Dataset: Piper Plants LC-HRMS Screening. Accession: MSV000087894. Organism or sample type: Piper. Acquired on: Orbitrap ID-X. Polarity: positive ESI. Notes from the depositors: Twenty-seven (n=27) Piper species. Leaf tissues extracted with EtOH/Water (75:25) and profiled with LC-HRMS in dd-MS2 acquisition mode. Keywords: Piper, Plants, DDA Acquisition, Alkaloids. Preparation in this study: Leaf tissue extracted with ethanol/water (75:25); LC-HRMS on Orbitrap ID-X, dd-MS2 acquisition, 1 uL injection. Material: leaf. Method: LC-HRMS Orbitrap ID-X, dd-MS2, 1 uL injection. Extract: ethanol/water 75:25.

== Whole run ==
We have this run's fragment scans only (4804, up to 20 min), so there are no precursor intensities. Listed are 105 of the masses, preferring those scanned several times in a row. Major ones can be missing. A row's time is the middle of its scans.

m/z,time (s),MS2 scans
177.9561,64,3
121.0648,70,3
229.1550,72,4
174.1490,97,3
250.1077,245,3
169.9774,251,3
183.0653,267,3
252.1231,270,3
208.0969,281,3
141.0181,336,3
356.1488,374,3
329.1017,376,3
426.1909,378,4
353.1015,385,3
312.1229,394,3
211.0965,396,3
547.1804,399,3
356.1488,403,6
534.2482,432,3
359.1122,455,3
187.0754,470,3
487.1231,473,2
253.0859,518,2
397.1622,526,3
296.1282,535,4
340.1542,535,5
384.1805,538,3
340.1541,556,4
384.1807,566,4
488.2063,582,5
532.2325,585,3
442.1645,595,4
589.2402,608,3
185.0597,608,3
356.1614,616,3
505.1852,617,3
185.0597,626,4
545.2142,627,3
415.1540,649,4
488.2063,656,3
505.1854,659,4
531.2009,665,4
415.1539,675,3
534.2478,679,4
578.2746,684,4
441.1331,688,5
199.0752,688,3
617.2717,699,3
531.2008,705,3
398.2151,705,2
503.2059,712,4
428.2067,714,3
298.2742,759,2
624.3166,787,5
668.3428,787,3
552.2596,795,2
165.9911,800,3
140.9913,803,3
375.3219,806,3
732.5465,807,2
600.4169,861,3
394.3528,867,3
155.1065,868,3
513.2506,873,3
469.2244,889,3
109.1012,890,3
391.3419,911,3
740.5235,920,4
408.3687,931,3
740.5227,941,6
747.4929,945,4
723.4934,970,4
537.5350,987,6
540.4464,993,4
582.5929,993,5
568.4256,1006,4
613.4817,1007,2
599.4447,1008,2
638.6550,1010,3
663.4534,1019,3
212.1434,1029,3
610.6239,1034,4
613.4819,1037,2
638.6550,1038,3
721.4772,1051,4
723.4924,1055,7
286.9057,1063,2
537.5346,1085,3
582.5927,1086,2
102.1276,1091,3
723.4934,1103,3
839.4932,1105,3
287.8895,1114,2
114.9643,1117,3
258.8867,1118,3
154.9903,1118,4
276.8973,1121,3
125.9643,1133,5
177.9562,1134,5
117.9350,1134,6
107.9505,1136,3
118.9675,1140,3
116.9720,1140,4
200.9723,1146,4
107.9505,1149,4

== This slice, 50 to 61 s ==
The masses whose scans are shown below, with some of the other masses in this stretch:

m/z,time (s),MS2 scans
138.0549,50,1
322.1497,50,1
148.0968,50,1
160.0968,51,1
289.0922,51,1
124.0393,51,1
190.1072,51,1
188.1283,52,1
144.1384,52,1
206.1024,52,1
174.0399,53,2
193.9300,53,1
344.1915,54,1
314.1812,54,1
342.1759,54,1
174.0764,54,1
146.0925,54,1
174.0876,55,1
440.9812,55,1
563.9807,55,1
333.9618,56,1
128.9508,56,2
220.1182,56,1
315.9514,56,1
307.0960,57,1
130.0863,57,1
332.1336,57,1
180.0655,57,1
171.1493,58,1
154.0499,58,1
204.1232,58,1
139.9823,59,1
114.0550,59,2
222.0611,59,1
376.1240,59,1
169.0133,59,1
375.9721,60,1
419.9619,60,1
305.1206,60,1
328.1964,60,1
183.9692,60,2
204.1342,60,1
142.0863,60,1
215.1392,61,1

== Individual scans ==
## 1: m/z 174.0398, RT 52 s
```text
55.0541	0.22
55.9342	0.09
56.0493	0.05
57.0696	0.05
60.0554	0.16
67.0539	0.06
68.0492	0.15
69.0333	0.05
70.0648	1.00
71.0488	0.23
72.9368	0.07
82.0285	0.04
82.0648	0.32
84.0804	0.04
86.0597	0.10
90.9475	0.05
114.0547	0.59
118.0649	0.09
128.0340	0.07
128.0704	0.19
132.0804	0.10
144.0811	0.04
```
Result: Tentative composition C6H8NO5+. Estimated probability 0.86.
Peaks:
- 128.0340 = C5H6NO3+ loss of CH2O2
- 86.0597 = C4H8NO+ loss of C2O4
- 71.0488 = C4H7O+ loss of C2HNO4
- 69.0333 = C4H5O+ loss of C2H3NO4
- 68.0492 = C4H6N+ loss of C2H2O5
- 67.0539 = C5H7+ loss of CHNO5
- 56.0493 = C3H6N+ loss of C3H2O5
- 55.0541 = C4H7+ loss of C2HNO5

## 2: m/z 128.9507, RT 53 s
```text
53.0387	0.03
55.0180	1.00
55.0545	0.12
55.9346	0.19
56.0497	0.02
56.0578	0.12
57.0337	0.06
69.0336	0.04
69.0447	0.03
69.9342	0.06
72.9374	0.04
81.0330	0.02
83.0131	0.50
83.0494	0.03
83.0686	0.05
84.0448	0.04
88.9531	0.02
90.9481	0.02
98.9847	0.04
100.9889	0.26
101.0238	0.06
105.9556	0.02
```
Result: Probably not a sample metabolite as such: iron adduct ion, FeC2H3NO2+. A better scan would help confirm this. Estimated probability 0.95.

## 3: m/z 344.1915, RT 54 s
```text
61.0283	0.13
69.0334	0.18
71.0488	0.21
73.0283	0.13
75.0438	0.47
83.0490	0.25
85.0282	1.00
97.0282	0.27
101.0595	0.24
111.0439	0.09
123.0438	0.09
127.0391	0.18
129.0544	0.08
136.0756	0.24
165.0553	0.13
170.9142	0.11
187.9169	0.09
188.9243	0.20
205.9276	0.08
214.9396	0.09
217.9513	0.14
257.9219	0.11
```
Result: Tentative formulas, best first: C13H30NO9+ 0.65. Top candidate: [M+NH4]+ of C13H26O9. Assuming C13H30NO9+: fragments: 129.0544 C6H9O3+, 127.0391 C6H7O3+, 123.0438 C7H7O2+, 111.0439 C6H7O2+, 101.0595 C5H9O2+, 97.0282 C5H5O2+, 85.0282 C4H5O2+, 83.0490 C5H7O+, 75.0438 C3H7O2+, 73.0283 C3H5O2+, 71.0488 C4H7O+, 69.0334 C4H5O+, 61.0283 C2H5O2+.

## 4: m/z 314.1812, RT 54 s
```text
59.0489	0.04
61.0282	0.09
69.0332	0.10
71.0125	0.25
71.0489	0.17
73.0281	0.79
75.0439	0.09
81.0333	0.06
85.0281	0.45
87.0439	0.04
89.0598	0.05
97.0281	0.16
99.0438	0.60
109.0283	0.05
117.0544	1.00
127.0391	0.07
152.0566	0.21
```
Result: Tentative formulas, best first: C12H28NO8+ 0.83. Top candidate: [M+NH4]+ of C12H24O8. Assuming C12H28NO8+: assigned ions: 127.0391 C6H7O3+, 117.0544 C5H9O3+, 109.0283 C6H5O2+, 99.0438 C5H7O2+, 97.0281 C5H5O2+, 89.0598 C4H9O2+, 87.0439 C4H7O2+, 85.0281 C4H5O2+, 81.0333 C5H5O+, 75.0439 C3H7O2+, 73.0281 C3H5O2+, 71.0489 C4H7O+, 71.0125 C3H3O2+, 69.0332 C4H5O+, 61.0282 C2H5O2+, 59.0489 C3H7O+.

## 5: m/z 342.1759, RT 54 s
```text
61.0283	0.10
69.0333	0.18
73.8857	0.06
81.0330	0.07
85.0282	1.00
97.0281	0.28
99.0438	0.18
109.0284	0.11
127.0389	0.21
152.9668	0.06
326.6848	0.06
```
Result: Tentative composition C13H28NO9+. Estimated probability 0.52.
Peaks:
- 127.0389 = C6H7O3+
- 109.0284 = C6H5O2+
- 99.0438 = C5H7O2+
- 97.0281 = C5H5O2+
- 85.0282 = C4H5O2+
- 81.0330 = C5H5O+
- 69.0333 = C4H5O+
- 61.0283 = C2H5O2+
Possible structures for C13H24O9 [M+NH4]+ (probability):
- COC1C(O)OC(CO)C(O)C1OC1OC(C)C(O)CC1O 0.26
- COC1OC(CO)C(O)C(OC2OC(C)C(O)CC2O)C1O 0.07
- something else 0.67

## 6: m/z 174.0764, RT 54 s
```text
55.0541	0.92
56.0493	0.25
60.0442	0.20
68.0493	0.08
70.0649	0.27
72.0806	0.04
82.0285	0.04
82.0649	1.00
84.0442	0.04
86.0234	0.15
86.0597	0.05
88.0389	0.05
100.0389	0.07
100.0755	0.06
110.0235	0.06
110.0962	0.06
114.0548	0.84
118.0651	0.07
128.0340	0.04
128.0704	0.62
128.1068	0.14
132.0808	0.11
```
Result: Likely formula C7H11NO4 ([M+H]+, ion C7H12NO4+). Estimated probability 0.84.
Peaks:
- 128.0704 = C6H10NO2+ loss of CH2O2
- 128.0340 = C5H6NO3+ loss of C2H6O
- 114.0548 = C5H8NO2+ loss of C2H4O2
- 110.0235 = C5H4NO2+
- 100.0755 = C5H10NO+ loss of C2H2O3
- 100.0389 = C4H6NO2+ loss of C3H6O2
- 88.0389 = C3H6NO2+ loss of C4H6O2
- 86.0597 = C4H8NO+ loss of C3H4O3
- 86.0234 = C3H4NO2+ loss of C4H8O2
- 82.0649 = C5H8N+ loss of C2H4O4
- 82.0285 = C4H4NO+ loss of C3H8O3
- 70.0649 = C4H8N+ loss of C3H4O4
- 68.0493 = C4H6N+ loss of C3H6O4
- 60.0442 = C2H6NO+ loss of C5H6O3
- 56.0493 = C3H6N+ loss of C4H6O4
- 55.0541 = C4H7+ loss of C3H5NO4

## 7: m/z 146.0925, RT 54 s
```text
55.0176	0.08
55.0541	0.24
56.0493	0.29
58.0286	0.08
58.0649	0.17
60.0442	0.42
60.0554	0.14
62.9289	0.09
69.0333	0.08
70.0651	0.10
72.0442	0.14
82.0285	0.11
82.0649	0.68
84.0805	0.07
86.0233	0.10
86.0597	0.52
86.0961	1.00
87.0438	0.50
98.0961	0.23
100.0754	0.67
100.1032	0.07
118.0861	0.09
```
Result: The ion is C5H12N3O2+. Estimated probability 1.00.
Peaks:
- 87.0438 = C4H7O2+ loss of CH5N3
- 86.0597 = C4H8NO+ loss of CH4N2O
- 86.0233 = C3H4NO2+ loss of C2H8N2
- 82.0285 = C4H4NO+
- 72.0442 = C3H6NO+ loss of C2H6N2O
- 70.0651 = C4H8N+ loss of CH4N2O2
- 69.0333 = C4H5O+ loss of CH7N3O
- 60.0442 = C2H6NO+ loss of C3H6N2O
- 58.0649 = C3H8N+ loss of C2H4N2O2
- 58.0286 = C2H4NO+ loss of C3H8N2O
- 56.0493 = C3H6N+ loss of C2H6N2O2
- 55.0541 = C4H7+ loss of CH5N3O2
- 55.0176 = C3H3O+ loss of C2H9N3O

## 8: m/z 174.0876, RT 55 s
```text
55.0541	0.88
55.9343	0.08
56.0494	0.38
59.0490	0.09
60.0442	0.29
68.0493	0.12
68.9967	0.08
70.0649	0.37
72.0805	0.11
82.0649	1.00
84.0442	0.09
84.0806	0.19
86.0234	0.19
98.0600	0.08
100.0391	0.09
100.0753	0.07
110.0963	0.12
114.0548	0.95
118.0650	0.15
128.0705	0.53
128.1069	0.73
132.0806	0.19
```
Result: Tentative composition C6H12N3O3+. Estimated probability 0.60.
Peaks:
- 114.0548 = C5H8NO2+ loss of CH4N2O
- 100.0753 = C5H10NO+ loss of CH2N2O2
- 100.0391 = C4H6NO2+ loss of C2H6N2O
- 98.0600 = C5H8NO+ loss of CH4N2O2
- 86.0234 = C3H4NO2+ loss of C3H8N2O
- 84.0806 = C5H10N+ loss of CH2N2O3
- 84.0442 = C4H6NO+ loss of C2H6N2O2
- 82.0649 = C5H8N+ loss of CH4N2O3
- 72.0805 = C4H10N+ loss of C2H2N2O3
- 70.0649 = C4H8N+ loss of C2H4N2O3
- 68.9967 = C3HO2+ loss of C3H11N3O
- 68.0493 = C4H6N+ loss of C2H6N2O3
- 60.0442 = C2H6NO+ loss of C4H6N2O2
- 59.0490 = C3H7O+ loss of C3H5N3O2
- 56.0494 = C3H6N+ loss of C3H6N2O3
- 55.0541 = C4H7+ loss of C2H5N3O3

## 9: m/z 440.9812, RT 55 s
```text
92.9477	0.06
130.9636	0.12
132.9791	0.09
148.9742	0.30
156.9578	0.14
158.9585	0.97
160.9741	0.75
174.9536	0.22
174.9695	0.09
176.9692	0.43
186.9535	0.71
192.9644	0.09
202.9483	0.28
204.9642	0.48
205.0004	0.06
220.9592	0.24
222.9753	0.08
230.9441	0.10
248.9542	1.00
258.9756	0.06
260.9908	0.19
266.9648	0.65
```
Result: Likely inorganic or metal-containing ion. Estimated probability 0.65.

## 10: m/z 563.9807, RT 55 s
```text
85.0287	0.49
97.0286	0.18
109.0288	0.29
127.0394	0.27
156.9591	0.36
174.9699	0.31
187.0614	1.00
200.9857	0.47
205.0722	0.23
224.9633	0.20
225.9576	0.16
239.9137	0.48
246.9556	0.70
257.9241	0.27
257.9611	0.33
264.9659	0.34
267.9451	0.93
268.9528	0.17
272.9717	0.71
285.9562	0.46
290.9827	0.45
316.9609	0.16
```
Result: Likely inorganic or metal-containing ion. Estimated probability 0.65.

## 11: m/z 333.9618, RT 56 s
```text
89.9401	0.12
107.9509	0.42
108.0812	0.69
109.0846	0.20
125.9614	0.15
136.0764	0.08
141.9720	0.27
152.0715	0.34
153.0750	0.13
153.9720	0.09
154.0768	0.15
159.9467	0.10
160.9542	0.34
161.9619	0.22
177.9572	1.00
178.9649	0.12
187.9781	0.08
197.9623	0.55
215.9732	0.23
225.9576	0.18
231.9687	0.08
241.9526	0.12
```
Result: Likely inorganic or metal-containing ion. Estimated probability 0.80.

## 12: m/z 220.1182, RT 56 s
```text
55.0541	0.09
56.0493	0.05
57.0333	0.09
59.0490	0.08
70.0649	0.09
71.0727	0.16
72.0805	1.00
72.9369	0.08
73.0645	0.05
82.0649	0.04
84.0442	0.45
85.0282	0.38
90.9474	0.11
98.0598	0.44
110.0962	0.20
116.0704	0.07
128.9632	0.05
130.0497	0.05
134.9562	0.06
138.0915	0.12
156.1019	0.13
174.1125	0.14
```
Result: Likely formula C9H17NO5 ([M+H]+, ion C9H18NO5+). Estimated probability 0.97.
Peaks:
- 174.1125 = C8H16NO3+ loss of CH2O2
- 156.1019 = C8H14NO2+ loss of CH2O2 + H2O
- 138.0915 = C8H12NO+
- 130.0497 = C5H8NO3+ loss of C4H10O2
- 116.0704 = C5H10NO2+ loss of C4H8O3
- 110.0962 = C7H12N+ loss of C2H6O5
- 98.0598 = C5H8NO+ loss of C4H10O4
- 85.0282 = C4H5O2+ loss of C5H13NO3
- 84.0442 = C4H6NO+ loss of C5H12O4
- 82.0649 = C5H8N+ loss of C4H10O5
- 73.0645 = C4H9O+ loss of C5H9NO4
- 72.0805 = C4H10N+ loss of C5H8O5
- 70.0649 = C4H8N+ loss of C5H10O5
- 59.0490 = C3H7O+ loss of C6H11NO4
- 57.0333 = C3H5O+ loss of C6H13NO4
- 56.0493 = C3H6N+ loss of C6H12O5
- 55.0541 = C4H7+ loss of C5H11NO5

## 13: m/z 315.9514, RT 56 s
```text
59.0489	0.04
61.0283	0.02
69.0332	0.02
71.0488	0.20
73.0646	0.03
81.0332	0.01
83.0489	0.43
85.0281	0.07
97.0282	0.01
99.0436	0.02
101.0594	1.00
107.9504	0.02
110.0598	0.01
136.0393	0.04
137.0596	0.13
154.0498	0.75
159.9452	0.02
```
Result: By mass alone: 101.0594 C5H9O2+, 85.0281 C4H5O2+, 83.0489 C5H7O+, 71.0488 C4H7O+.

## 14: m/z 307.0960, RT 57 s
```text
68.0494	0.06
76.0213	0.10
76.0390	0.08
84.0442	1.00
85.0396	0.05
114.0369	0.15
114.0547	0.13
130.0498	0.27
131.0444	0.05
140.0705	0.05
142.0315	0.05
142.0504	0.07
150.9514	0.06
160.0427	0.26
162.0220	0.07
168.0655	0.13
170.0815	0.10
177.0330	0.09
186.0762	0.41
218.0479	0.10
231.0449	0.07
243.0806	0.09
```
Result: Likely formula C11H18N2O6S ([M+H]+, ion C11H19N2O6S+). Estimated probability 0.83.
Peaks:
- 218.0479 = C8H12NO4S+ loss of C3H7NO2
- 186.0762 = C8H12NO4+ loss of C3H7NO2S
- 177.0330 = C5H9N2O3S+ loss of C6H10O3
- 170.0815 = C8H12NO3+ loss of C3H7NO3S
- 168.0655 = C8H10NO3+ loss of C3H9NO3S
- 162.0220 = C5H8NO3S+ loss of C6H11NO3
- 160.0427 = C6H10NO2S+ loss of C5H9NO4
- 142.0504 = C6H8NO3+ loss of C5H11NO3S
- 142.0315 = C6H8NOS+ loss of C5H11NO5
- 140.0705 = C7H10NO2+ loss of C4H9NO4S
- 131.0444 = C4H7N2O3+ loss of C7H12O3S
- 130.0498 = C5H8NO3+ loss of C6H11NO3S
- 114.0547 = C5H8NO2+ loss of C6H11NO4S
- 114.0369 = C5H8NS+ loss of C6H11NO6
- 85.0396 = C3H5N2O+
- 84.0442 = C4H6NO+
- 76.0390 = C2H6NO2+
- 76.0213 = C2H6NS+
- 68.0494 = C4H6N+

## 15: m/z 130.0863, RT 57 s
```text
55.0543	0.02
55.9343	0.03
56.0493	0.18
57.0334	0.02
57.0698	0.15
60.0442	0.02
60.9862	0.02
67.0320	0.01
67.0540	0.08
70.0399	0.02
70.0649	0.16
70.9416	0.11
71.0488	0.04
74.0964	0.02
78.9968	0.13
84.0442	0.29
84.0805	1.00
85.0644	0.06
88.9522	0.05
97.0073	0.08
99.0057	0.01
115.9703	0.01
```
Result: The ion is C6H12NO2+. Estimated probability 1.00.
Peaks:
- 85.0644 = C5H9O+ loss of CH3NO
- 84.0805 = C5H10N+ loss of CH2O2
- 84.0442 = C4H6NO+ loss of C2H6O
- 70.0649 = C4H8N+ loss of C2H4O2
- 67.0540 = C5H7+ loss of CH5NO2
- 57.0698 = C4H9+ loss of C2H3NO2
- 56.0493 = C3H6N+ loss of C3H6O2
Possible structures for C6H11NO2 [M+H]+ (probability):
- cycloleucine, NC1(C(=O)O)CCCC1 0.21
- Pipecolic acid, O=C(O)C1CCCCN1 0.06
- Coronamic acid, CCC1CC1(N)C(=O)O 0.04
- something else 0.69

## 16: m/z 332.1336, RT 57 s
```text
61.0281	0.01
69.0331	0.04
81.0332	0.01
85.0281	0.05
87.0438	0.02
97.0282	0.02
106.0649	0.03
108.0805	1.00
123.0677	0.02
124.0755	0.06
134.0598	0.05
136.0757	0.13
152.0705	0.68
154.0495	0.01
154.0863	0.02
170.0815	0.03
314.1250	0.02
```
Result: The ion is C14H22NO8+. Estimated probability 1.00. Class: Pyridines and derivatives.
Peaks:
- 152.0705 = C8H10NO2+ loss of C6H12O6
- 136.0757 = C8H10NO+ loss of C6H12O7
- 134.0598 = C8H8NO+ loss of C6H14O7
- 124.0755 = C7H10NO+
- 108.0805 = C7H10N+
- 85.0281 = C4H5O2+

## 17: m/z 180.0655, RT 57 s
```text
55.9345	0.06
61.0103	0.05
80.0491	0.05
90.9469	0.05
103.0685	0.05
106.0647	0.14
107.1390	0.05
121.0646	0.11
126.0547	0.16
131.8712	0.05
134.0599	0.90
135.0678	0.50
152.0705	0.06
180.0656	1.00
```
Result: Likely formula C9H9NO3 ([M+H]+, ion C9H10NO3+). Estimated probability 0.87.
Peaks:
- 180.0656 = precursor
- 152.0705 = C8H10NO2+ loss of CO
- 135.0678 = C8H9NO+•
- 134.0599 = C8H8NO+ loss of CH2O2
- 126.0547 = C6H8NO2+ loss of C3H2O
- 121.0646 = C8H9O+ loss of CHNO2
- 106.0647 = C7H8N+ loss of C2H2O3
- 80.0491 = C5H6N+ loss of C4H4O3

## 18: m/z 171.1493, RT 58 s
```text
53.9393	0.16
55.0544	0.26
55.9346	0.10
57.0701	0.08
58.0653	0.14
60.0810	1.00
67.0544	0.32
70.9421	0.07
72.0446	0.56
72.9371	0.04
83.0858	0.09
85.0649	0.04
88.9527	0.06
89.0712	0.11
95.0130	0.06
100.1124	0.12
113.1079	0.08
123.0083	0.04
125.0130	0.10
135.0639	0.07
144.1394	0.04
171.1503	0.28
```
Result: Likely formula C9H19N2O ([M]+, ion C9H19N2O+). Estimated probability 0.84.
Peaks:
- 171.1503 = precursor
- 113.1079 = C6H13N2+ loss of C3H6O
- 100.1124 = C6H14N+ loss of C3H5NO
- 89.0712 = C3H9N2O+ loss of C6H10
- 85.0649 = C5H9O+ loss of C4H10N2
- 83.0858 = C6H11+ loss of C3H8N2O
- 72.0446 = C3H6NO+ loss of C6H13N
- 67.0544 = C5H7+ loss of C4H12N2O
- 60.0810 = C3H10N+ loss of C6H9NO
- 58.0653 = C3H8N+ loss of C6H11NO
- 57.0701 = C4H9+ loss of C5H10N2O
- 55.0544 = C4H7+ loss of C5H12N2O

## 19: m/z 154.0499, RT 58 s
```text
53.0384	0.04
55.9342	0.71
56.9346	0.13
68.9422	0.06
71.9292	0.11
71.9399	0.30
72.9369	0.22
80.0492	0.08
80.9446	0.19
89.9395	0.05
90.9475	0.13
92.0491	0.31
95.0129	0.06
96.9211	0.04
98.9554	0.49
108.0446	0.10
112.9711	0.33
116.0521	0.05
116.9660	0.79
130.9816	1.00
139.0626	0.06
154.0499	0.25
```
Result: Likely formula C7H7NO3 ([M+H]+, ion C7H8NO3+). Much of the strong signal is not assigned to this ion.

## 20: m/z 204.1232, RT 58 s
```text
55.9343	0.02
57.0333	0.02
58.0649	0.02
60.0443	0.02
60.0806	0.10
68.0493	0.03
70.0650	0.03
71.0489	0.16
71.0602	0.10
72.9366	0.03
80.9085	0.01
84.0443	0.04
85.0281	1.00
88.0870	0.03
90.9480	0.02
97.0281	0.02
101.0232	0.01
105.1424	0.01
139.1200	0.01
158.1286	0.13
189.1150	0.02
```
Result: The ion is C9H18NO4+. Estimated probability 1.00.
Peaks:
- 85.0281 = C4H5O2+ loss of C5H13NO2
- 84.0443 = C4H6NO+ loss of C5H12O3
- 71.0489 = C4H7O+ loss of C5H11NO3
- 60.0806 = C3H10N+ loss of C6H8O4

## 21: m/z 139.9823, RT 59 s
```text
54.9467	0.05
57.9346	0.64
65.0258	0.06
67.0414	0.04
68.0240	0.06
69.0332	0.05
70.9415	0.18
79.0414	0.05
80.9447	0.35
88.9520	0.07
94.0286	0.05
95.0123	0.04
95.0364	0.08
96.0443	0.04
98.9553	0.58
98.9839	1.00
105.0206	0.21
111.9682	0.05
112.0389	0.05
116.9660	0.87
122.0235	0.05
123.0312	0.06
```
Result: Likely inorganic or metal-containing ion. Estimated probability 0.80.

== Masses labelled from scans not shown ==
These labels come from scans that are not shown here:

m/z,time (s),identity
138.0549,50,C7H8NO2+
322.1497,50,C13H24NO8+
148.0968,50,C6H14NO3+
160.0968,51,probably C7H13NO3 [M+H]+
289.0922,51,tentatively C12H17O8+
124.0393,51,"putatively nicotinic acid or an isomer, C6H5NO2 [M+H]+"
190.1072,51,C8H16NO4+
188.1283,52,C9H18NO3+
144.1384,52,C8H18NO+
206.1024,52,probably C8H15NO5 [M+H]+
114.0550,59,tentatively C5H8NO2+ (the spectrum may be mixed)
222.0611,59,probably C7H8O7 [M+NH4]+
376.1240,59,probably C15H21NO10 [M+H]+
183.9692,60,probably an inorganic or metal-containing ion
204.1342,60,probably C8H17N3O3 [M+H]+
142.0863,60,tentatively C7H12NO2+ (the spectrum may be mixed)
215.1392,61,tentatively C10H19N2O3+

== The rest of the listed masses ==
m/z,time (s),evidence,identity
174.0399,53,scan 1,tentatively C6H8NO5+
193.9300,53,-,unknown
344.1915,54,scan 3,unknown
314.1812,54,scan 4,unknown
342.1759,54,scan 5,tentatively C13H28NO9+
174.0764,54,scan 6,probably C7H11NO4 [M+H]+
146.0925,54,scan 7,C5H12N3O2+
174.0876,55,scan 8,tentatively C6H12N3O3+
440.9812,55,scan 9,probably an inorganic or metal-containing ion
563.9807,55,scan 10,probably an inorganic or metal-containing ion
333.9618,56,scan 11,probably an inorganic or metal-containing ion
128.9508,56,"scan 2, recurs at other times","probably an iron adduct ion (perhaps background, or a peak's tail)"
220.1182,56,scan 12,probably C9H17NO5 [M+H]+
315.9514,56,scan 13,unknown
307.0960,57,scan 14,probably C11H18N2O6S [M+H]+
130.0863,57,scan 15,C6H12NO2+
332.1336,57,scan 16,C14H22NO8+
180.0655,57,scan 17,probably C9H9NO3 [M+H]+
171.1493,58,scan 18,probably C9H19N2O [M]+
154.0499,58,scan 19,probably C7H7NO3 [M+H]+ (the spectrum may be mixed)
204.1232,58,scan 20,C9H18NO4+
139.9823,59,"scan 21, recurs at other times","probably an inorganic or metal-containing ion (perhaps background, or a peak's tail)"
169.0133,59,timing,probably [M+H-2H2O]+ of the molecule that gives 222.0611 (C7H8O7)
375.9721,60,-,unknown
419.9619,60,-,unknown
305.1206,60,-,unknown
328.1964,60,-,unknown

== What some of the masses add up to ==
- At 59 s, 2 masses probably come from one molecule, C7H8O7: 222.0611 [M+NH4]+ and 169.0133 [M+H-2H2O]+.